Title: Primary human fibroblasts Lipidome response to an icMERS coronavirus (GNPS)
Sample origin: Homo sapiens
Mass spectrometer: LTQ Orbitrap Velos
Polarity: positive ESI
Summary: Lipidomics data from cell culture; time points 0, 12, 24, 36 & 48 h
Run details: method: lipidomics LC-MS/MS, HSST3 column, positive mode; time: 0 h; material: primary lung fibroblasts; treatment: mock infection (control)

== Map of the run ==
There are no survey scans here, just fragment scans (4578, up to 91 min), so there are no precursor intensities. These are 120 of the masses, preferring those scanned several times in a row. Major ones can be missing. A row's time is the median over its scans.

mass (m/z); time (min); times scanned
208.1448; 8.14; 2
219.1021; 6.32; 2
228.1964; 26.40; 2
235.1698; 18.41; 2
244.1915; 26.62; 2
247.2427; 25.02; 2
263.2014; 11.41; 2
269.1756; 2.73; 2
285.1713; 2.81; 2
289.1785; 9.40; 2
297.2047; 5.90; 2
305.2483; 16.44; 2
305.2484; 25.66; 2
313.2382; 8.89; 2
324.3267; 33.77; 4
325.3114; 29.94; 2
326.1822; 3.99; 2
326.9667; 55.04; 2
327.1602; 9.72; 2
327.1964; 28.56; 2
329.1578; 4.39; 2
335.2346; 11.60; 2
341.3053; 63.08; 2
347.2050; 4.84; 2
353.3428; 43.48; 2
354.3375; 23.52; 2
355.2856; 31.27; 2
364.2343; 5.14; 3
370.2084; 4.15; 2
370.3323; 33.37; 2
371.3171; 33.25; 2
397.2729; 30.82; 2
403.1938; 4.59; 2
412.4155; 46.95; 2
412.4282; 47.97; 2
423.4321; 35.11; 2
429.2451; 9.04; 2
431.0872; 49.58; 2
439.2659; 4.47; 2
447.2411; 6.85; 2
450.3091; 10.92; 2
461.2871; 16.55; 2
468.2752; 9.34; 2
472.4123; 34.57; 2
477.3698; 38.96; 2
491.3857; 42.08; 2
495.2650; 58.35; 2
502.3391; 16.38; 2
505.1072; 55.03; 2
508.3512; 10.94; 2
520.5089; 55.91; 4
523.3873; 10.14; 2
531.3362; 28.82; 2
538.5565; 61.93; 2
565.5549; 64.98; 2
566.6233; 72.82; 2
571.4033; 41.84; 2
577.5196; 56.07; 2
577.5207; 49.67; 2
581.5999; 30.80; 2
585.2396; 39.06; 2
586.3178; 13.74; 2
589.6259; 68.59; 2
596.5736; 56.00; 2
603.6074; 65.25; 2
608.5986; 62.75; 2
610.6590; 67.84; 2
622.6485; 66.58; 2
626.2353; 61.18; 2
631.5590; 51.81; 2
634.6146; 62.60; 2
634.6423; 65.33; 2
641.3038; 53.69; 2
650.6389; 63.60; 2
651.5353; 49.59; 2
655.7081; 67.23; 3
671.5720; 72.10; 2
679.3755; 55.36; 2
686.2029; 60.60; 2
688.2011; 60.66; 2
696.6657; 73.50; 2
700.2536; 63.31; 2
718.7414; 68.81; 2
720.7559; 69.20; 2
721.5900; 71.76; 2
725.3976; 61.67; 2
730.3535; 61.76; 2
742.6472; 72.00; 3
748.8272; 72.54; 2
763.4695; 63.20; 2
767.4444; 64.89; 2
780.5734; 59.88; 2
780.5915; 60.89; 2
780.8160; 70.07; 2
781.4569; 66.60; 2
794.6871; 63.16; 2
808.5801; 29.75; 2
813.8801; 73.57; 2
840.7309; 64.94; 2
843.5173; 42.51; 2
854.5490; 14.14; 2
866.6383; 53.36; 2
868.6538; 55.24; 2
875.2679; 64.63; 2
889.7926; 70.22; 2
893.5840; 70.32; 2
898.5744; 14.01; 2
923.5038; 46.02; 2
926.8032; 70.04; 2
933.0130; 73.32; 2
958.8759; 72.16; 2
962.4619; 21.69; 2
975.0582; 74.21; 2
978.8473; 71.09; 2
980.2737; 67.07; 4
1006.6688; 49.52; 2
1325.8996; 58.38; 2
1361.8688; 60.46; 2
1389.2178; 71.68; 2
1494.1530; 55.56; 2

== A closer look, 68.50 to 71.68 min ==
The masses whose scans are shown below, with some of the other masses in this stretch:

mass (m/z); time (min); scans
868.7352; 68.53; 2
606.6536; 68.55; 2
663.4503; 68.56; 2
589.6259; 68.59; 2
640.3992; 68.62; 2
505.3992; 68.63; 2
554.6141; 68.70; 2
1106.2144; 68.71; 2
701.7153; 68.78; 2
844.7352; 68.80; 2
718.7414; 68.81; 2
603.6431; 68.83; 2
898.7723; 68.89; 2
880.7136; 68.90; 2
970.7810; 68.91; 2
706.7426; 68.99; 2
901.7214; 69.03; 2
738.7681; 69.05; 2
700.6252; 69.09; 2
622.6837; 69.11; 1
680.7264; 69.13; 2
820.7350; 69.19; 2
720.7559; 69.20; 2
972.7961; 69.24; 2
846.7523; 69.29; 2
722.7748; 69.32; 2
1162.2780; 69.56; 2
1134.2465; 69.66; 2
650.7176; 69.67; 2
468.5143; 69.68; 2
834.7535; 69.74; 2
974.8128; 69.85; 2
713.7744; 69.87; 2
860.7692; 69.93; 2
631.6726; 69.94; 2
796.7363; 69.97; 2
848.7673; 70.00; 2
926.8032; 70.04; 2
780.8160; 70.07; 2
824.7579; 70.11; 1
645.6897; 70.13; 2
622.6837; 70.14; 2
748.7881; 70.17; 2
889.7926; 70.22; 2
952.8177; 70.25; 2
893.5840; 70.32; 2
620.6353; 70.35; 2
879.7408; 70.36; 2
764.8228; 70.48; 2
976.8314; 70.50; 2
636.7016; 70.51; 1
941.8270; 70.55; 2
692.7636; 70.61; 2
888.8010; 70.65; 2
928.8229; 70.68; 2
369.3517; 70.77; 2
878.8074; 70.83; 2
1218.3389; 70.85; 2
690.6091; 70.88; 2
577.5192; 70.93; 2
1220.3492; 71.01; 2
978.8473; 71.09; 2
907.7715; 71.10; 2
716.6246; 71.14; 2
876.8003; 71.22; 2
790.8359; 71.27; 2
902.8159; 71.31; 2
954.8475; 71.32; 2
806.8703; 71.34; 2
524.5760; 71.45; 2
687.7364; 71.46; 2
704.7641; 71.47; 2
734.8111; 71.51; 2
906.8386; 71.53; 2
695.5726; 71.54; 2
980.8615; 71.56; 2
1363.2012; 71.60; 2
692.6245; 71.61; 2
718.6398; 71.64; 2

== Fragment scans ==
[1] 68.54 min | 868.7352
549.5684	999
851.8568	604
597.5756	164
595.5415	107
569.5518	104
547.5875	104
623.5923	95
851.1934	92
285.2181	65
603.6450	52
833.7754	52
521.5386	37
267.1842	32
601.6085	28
Tentative composition C55H98NO6+. A better scan would help confirm this.

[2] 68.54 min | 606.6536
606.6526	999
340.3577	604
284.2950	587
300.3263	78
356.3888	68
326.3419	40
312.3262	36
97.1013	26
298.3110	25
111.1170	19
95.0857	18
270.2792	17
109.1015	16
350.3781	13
Tentative composition C41H84NO+.
Chance of each structure for C41H83NO [M+H]+: 0.07 CCCCCCCCCCCCCCCCCCCCCC(=O)NCCCCCCCCCCCCCCCCCCC (in silico); 0.05 CCCCCCCCCCCCCCCCCCCCCCCNC(=O)CCCCCCCCCCCCCCCCC (in silico); 0.88 not listed
Assigned peaks: 606.6526 C41H84NO+ precursor; 356.3888 C23H50NO+; 340.3577 C22H46NO+; 326.3419 C21H44NO+; 312.3262 C20H42NO+; 300.3263 C19H42NO+; 298.3110 C19H40NO+; 284.2950 C18H38NO+; 97.1013 C7H13+

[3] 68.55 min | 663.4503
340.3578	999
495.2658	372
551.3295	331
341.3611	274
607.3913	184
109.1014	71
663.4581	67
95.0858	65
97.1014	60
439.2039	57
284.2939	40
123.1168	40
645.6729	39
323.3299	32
Tentative composition C42H64O4P+.

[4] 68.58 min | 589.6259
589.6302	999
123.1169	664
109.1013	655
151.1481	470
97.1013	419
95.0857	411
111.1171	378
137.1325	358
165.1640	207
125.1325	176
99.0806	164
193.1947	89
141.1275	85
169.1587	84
Tentative composition C41H81O+.
Assigned peaks: 589.6302 C41H81O+ precursor; 193.1947 C14H25+; 169.1587 C11H21O+; 165.1640 C12H21+; 151.1481 C11H19+; 141.1275 C9H17O+; 137.1325 C10H17+; 125.1325 C9H17+; 123.1169 C9H15+; 111.1171 C8H15+; 109.1013 C8H13+; 99.0806 C6H11O+; 97.1013 C7H13+; 95.0857 C7H11+

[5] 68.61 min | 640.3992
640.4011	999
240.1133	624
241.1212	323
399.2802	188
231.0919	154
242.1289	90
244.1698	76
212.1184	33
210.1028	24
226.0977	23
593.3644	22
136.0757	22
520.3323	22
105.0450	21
Tentatively CCCCCCCCCCCCc1ccc(Nc2ccc3ccccc3c2N=Nc2cc(C)c(N=Nc3ccccc3)cc2OC)cc1 or a related isomer (C42H49N5O, [M+H]+). Class: Naphthalenes.
Chance of each structure for C42H49N5O [M+H]+: 0.27 CCCCCCCCCCCCc1ccc(Nc2ccc3ccccc3c2N=Nc2cc(C)c(N=Nc3ccccc3)cc2OC)cc1; 0.73 not listed
Assigned peaks: 640.4011 C42H50N5O+ precursor; 399.2802 C28H35N2+; 244.1698 C16H22NO+; 242.1289 C14H16N3O+; 241.1212 C14H15N3O+•; 240.1133 C14H14N3O+; 231.0919 C16H11N2+; 212.1184 C13H14N3+

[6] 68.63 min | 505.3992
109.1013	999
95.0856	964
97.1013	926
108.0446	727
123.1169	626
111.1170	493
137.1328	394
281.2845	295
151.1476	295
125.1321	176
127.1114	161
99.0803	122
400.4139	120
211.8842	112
Low-mass fragments fit 137.1328 C10H17+, 125.1321 C9H17+, 123.1169 C9H15+, 111.1170 C8H15+, 109.1013 C8H13+, 97.1013 C7H13+, 95.0856 C7H11+. Formula candidates: C30H53N2O4+, score 0.22. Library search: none.

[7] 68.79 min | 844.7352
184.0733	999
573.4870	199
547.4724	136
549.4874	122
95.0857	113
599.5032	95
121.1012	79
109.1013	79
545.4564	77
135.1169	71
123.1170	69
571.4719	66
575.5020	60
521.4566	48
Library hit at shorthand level: TG 50:4 | C53H94O6 | [M+NH4]+. Class: triacylglycerol.
Assigned peaks: 599.5032 C39H67O4+; 575.5020 C37H67O4+; 573.4870 C37H65O4+; 571.4719 C37H63O4+; 549.4874 C35H65O4+; 547.4724 C35H63O4+; 545.4564 C35H61O4+; 521.4566 C33H61O4+; 135.1169 C10H15+; 123.1170 C9H15+; 121.1012 C9H13+; 109.1013 C8H13+; 95.0857 C7H11+

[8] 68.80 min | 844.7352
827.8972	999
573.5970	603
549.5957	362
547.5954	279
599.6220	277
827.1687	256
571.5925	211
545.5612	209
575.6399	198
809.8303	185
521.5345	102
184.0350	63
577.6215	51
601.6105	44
Ion formula C53H98NO6+; adduct and structure open. A better scan would help confirm this.

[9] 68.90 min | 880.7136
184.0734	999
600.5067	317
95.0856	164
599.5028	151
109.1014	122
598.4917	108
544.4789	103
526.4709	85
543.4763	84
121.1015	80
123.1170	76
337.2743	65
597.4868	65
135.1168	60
Level 3: PC O-44:4 | C52H98NO7P | [M+H]+.
Assigned peaks: 599.5028 C39H67O4+; 598.4917 C39H66O4+•; 597.4868 C32H70O7P+; 543.4763 C36H63O3+; 337.2743 C21H37O3+; 184.0734 C5H15NO4P+; 135.1168 C10H15+; 123.1170 C9H15+; 121.1015 C9H13+; 109.1014 C8H13+; 95.0856 C7H11+

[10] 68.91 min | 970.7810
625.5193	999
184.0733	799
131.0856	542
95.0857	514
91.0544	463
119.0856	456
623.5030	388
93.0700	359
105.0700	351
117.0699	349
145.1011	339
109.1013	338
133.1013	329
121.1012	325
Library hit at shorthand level: TG 60:11 | C63H100O6 | [M+NH4]+. Class: triacylglycerol.
Assigned peaks: 625.5193 C41H69O4+; 623.5030 C41H67O4+; 145.1011 C11H13+; 133.1013 C10H13+; 131.0856 C10H11+; 121.1012 C9H13+; 119.0856 C9H11+; 117.0699 C9H9+; 109.1013 C8H13+; 105.0700 C8H9+; 95.0857 C7H11+; 93.0700 C7H9+; 91.0544 C7H7+

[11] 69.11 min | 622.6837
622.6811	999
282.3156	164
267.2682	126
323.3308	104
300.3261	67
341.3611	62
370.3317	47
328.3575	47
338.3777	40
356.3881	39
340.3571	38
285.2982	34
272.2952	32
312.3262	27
Formula candidates: C42H88NO+, score 0.17. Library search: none.

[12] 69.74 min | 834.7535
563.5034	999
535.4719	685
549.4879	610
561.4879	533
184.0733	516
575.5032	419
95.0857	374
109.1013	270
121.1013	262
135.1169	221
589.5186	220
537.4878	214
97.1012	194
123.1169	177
triacylglycerol; TG 49:2; C52H96O6; [M+NH4]+.
Assigned peaks: 589.5186 C38H69O4+; 575.5032 C37H67O4+; 563.5034 C36H67O4+; 561.4879 C36H65O4+; 549.4879 C35H65O4+; 537.4878 C34H65O4+; 535.4719 C34H63O4+; 135.1169 C10H15+; 123.1169 C9H15+; 121.1013 C9H13+; 109.1013 C8H13+; 97.1012 C7H13+; 95.0857 C7H11+

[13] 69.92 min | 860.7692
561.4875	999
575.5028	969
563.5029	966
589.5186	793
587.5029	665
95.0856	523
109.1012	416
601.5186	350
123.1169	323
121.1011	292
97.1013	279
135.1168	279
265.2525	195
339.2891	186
Lipid: TG 51:3 (C54H98O6, [M+NH4]+).
Assigned peaks: 601.5186 C39H69O4+; 589.5186 C38H69O4+; 587.5029 C38H67O4+; 575.5028 C37H67O4+; 563.5029 C36H67O4+; 561.4875 C36H65O4+; 339.2891 C21H39O3+; 265.2525 C18H33O+; 135.1168 C10H15+; 123.1169 C9H15+; 121.1011 C9H13+; 109.1012 C8H13+; 97.1013 C7H13+; 95.0856 C7H11+

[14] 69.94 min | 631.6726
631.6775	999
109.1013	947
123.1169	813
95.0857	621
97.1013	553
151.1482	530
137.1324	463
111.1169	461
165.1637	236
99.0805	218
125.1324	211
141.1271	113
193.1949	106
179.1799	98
Tentative composition C44H87O+.
Assigned peaks: 631.6775 C44H87O+ precursor; 193.1949 C14H25+; 179.1799 C13H23+; 165.1637 C12H21+; 151.1482 C11H19+; 141.1271 C9H17O+; 137.1324 C10H17+; 125.1324 C9H17+; 123.1169 C9H15+; 111.1169 C8H15+; 109.1013 C8H13+; 99.0805 C6H11O+; 97.1013 C7H13+; 95.0857 C7H11+

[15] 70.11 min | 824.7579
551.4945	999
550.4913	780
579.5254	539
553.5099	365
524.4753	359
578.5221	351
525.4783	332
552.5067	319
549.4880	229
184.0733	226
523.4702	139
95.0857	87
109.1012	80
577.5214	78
Low-mass fragments fit 109.1012 C8H13+, 95.0857 C7H11+. Formula: undetermined. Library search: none.

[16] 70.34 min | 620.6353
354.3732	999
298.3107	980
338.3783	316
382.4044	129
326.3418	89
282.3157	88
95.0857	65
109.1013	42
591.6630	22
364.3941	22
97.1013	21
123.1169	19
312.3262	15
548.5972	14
Ion formula C41H82NO2+; adduct and structure open.
Assigned peaks: 382.4044 C25H52NO+; 354.3732 C23H48NO+; 338.3783 C23H48N+; 326.3418 C21H44NO+; 298.3107 C19H40NO+; 282.3157 C19H40N+; 109.1013 C8H13+; 95.0857 C7H11+

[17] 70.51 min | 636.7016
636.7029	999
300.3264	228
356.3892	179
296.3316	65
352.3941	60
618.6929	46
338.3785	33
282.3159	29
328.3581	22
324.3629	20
Tentative composition C43H90NO+.
Assigned peaks: 636.7029 C43H90NO+ precursor; 618.6929 C43H88N+; 356.3892 C23H50NO+; 352.3941 C24H50N+; 338.3785 C23H48N+; 328.3581 C21H46NO+; 324.3629 C22H46N+; 300.3264 C19H42NO+; 296.3316 C20H42N+; 282.3159 C19H40N+

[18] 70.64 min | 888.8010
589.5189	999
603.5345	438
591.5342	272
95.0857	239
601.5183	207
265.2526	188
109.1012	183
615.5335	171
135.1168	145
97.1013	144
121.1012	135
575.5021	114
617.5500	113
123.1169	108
triacylglycerol; TG 53:3; C56H102O6; [M+NH4]+.
Assigned peaks: 617.5500 C40H73O4+; 615.5335 C40H71O4+; 603.5345 C39H71O4+; 601.5183 C39H69O4+; 591.5342 C38H71O4+; 589.5189 C38H69O4+; 575.5021 C37H67O4+; 265.2526 C18H33O+; 135.1168 C10H15+; 123.1169 C9H15+; 121.1012 C9H13+; 109.1012 C8H13+; 97.1013 C7H13+; 95.0857 C7H11+

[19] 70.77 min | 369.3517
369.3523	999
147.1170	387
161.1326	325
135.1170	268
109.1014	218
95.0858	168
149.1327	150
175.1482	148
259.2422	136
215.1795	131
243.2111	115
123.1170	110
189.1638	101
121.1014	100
Ion formula C27H45+; adduct and structure open. Class: Steroids and steroid derivatives.
Assigned peaks: 369.3523 C27H45+ precursor; 259.2422 C19H31+; 243.2111 C18H27+; 215.1795 C16H23+; 189.1638 C14H21+; 175.1482 C13H19+; 161.1326 C12H17+; 149.1327 C11H17+; 147.1170 C11H15+; 135.1170 C10H15+; 123.1170 C9H15+; 121.1014 C9H13+; 109.1014 C8H13+; 95.0858 C7H11+

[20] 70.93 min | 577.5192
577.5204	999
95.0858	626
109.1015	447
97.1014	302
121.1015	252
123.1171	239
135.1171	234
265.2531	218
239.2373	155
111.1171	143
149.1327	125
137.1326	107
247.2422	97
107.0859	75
Ion formula C37H69O4+; adduct and structure open. Class: Glycerolipids.
Assigned peaks: 577.5204 C37H69O4+ precursor; 265.2531 C18H33O+; 247.2422 C18H31+; 239.2373 C16H31O+; 149.1327 C11H17+; 137.1326 C10H17+; 135.1171 C10H15+; 123.1171 C9H15+; 121.1015 C9H13+; 111.1171 C8H15+; 109.1015 C8H13+; 107.0859 C8H11+; 97.1014 C7H13+; 95.0858 C7H11+

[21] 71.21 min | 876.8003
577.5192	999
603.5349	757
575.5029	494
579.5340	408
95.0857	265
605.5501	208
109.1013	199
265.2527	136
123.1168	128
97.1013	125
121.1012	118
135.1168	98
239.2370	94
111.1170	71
Lipid: TG 52:2 (C55H102O6, [M+NH4]+).
Assigned peaks: 605.5501 C39H73O4+; 603.5349 C39H71O4+; 579.5340 C37H71O4+; 577.5192 C37H69O4+; 575.5029 C37H67O4+; 265.2527 C18H33O+; 239.2370 C16H31O+; 135.1168 C10H15+; 123.1168 C9H15+; 121.1012 C9H13+; 111.1170 C8H15+; 109.1013 C8H13+; 97.1013 C7H13+; 95.0857 C7H11+

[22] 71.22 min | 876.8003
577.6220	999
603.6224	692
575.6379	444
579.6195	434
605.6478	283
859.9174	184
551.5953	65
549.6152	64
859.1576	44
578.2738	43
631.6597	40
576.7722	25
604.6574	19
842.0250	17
Ion formula C55H106NO6+; adduct and structure open. A better scan would help confirm this.

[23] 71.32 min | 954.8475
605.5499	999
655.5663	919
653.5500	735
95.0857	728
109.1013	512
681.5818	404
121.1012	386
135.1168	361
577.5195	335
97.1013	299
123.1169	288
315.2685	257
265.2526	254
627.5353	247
[M+NH4]+ of TG 58:5, C61H108O6 (rule-based lipid annotation).
Assigned peaks: 681.5818 C45H77O4+; 655.5663 C43H75O4+; 653.5500 C43H73O4+; 627.5353 C41H71O4+; 605.5499 C39H73O4+; 577.5195 C37H69O4+; 315.2685 C22H35O+; 265.2526 C18H33O+; 135.1168 C10H15+; 123.1169 C9H15+; 121.1012 C9H13+; 109.1013 C8H13+; 97.1013 C7H13+; 95.0857 C7H11+

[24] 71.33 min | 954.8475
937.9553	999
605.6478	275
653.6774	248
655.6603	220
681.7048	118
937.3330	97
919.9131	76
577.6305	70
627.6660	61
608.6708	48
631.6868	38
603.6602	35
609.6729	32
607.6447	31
Tentative composition C61H112NO6+. A better scan would help confirm this. Much of the strong signal is not assigned to this ion.

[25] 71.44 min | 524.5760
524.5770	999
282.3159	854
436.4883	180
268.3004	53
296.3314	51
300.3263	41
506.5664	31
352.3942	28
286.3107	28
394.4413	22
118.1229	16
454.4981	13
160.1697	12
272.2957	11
C35H74NO+; most likely C35H74NO as [M]+. No structure assigned. Class: Organonitrogen compounds.
Assigned peaks: 524.5770 C35H74NO+ precursor; 436.4883 C30H62N+; 300.3263 C19H42NO+; 296.3314 C20H42N+; 282.3159 C19H40N+; 268.3004 C18H38N+

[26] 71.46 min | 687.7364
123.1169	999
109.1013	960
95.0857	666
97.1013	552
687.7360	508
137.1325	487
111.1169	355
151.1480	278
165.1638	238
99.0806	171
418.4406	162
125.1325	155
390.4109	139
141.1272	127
Low-mass fragments fit 165.1638 C12H21+, 151.1480 C11H19+, 137.1325 C10H17+, 125.1325 C9H17+, 123.1169 C9H15+, 111.1169 C8H15+, 109.1013 C8H13+, 97.1013 C7H13+, 95.0857 C7H11+. Formula candidates: C48H95O+, score 0.22. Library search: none.

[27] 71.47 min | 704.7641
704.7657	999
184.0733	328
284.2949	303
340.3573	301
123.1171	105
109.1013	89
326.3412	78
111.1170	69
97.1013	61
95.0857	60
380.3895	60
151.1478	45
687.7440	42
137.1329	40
Low-mass fragments fit 151.1478 C11H19+, 137.1329 C10H17+, 123.1171 C9H15+, 111.1170 C8H15+, 109.1013 C8H13+, 97.1013 C7H13+, 95.0857 C7H11+. Formula: undetermined. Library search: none.

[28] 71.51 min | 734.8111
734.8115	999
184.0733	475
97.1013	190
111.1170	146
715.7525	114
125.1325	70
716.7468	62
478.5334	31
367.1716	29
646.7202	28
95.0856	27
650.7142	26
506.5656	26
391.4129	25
Low-mass fragments fit 125.1325 C9H17+, 111.1170 C8H15+, 97.1013 C7H13+, 95.0856 C7H11+. Formula: undetermined. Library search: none.

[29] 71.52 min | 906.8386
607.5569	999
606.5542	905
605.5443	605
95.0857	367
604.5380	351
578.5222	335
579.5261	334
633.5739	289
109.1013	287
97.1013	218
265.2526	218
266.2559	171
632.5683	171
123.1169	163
Low-mass fragments fit 123.1169 C9H15+, 109.1013 C8H13+, 97.1013 C7H13+, 95.0857 C7H11+. Formula: undetermined. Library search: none.

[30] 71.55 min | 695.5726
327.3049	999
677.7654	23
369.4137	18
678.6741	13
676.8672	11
Probably CE 20:4, C47H76O2, as [M+Na]+. A better scan would help confirm this.

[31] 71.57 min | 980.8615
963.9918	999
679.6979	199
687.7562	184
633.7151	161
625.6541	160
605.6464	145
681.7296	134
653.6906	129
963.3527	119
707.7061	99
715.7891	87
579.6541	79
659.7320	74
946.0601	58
Tentative composition C63H114NO6+.

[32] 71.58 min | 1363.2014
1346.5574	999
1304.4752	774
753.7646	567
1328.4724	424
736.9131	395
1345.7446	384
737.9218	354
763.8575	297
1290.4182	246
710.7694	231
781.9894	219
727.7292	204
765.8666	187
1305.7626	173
Ion formula C94H156NO4+; adduct and structure open. This ion alone may not settle the call. Much of the strong signal is not assigned to this ion.

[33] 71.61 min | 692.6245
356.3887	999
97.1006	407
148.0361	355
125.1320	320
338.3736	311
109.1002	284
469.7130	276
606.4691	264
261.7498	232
Tentative composition C43H82NO5+. A better scan would help confirm this.
Assigned peaks: 356.3887 C23H50NO+; 125.1320 C9H17+; 109.1002 C8H13+; 97.1006 C7H13+

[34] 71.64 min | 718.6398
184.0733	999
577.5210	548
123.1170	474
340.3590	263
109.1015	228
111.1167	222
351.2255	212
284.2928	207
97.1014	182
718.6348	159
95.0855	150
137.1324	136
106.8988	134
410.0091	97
Low-mass fragments fit 137.1324 C10H17+, 123.1170 C9H15+, 111.1167 C8H15+, 109.1015 C8H13+, 97.1014 C7H13+, 95.0855 C7H11+. Formula: undetermined. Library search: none.

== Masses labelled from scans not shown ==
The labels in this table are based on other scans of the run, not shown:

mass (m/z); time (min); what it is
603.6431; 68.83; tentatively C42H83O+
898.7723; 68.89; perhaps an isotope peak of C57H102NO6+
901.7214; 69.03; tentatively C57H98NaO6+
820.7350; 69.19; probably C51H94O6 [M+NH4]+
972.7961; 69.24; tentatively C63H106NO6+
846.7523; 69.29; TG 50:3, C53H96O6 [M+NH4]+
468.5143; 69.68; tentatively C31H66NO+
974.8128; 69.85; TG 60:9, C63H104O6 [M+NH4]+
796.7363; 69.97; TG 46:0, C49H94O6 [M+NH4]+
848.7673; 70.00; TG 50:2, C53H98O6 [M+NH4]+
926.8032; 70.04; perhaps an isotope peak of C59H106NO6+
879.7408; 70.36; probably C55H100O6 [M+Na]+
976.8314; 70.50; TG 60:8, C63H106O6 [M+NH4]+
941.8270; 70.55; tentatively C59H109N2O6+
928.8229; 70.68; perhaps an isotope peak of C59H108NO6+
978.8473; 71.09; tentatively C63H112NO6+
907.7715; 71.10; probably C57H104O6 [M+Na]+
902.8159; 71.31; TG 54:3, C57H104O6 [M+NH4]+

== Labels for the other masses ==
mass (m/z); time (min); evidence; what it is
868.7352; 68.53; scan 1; tentatively C55H98NO6+
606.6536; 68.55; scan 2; tentatively C41H84NO+
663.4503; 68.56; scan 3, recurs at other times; tentatively C42H64O4P+ (perhaps background, or a peak's tail)
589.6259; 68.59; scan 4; tentatively C41H81O+
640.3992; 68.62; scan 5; tentatively CCCCCCCCCCCCc1ccc(Nc2ccc3ccccc3c2N=Nc2cc(C)c(N=Nc3ccccc3)cc2OC)cc1 or an isomer, C42H49N5O [M+H]+, usually a lab contaminant
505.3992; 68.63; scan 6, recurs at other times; no label (perhaps background, or a peak's tail)
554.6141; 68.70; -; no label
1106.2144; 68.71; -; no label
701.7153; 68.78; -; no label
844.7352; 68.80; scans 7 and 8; putatively TG 50:4, C53H94O6 [M+NH4]+
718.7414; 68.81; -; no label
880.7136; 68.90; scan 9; PC O-44:4, C52H98NO7P [M+H]+
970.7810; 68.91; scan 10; putatively TG 60:11, C63H100O6 [M+NH4]+
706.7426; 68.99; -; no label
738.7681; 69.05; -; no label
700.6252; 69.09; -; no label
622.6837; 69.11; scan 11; no label
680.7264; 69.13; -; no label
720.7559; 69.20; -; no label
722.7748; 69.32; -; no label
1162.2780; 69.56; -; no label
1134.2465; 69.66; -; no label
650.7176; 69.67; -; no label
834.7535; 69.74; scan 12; TG 49:2, C52H96O6 [M+NH4]+
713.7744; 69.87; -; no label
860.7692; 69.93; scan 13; TG 51:3, C54H98O6 [M+NH4]+
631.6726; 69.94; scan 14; tentatively C44H87O+
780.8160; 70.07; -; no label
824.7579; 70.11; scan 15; no label
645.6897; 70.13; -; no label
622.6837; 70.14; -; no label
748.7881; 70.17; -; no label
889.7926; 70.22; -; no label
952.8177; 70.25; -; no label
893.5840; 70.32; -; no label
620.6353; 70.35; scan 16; C41H82NO2+
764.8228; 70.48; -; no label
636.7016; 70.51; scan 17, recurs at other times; tentatively C43H90NO+ (perhaps background, or a peak's tail)
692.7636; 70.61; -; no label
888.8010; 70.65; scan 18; TG 53:3, C56H102O6 [M+NH4]+
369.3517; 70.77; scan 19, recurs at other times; C27H45+ (perhaps background, or a peak's tail)
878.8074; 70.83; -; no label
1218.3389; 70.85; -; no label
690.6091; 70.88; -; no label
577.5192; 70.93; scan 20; C37H69O4+
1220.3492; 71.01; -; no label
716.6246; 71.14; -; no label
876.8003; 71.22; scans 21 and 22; TG 52:2, C55H102O6 [M+NH4]+
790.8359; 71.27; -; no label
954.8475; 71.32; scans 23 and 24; TG 58:5, C61H108O6 [M+NH4]+
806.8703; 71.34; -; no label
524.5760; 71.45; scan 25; probably C35H74NO [M]+
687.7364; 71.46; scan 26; no label
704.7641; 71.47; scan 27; no label
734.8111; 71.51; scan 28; no label
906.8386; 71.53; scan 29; no label
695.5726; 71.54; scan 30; likely CE 20:4, C47H76O2 [M+Na]+
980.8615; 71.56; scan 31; tentatively C63H114NO6+
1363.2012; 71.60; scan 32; probably C94H156NO4+ (the spectrum may be mixed)
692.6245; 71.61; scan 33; tentatively C43H82NO5+
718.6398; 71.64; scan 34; no label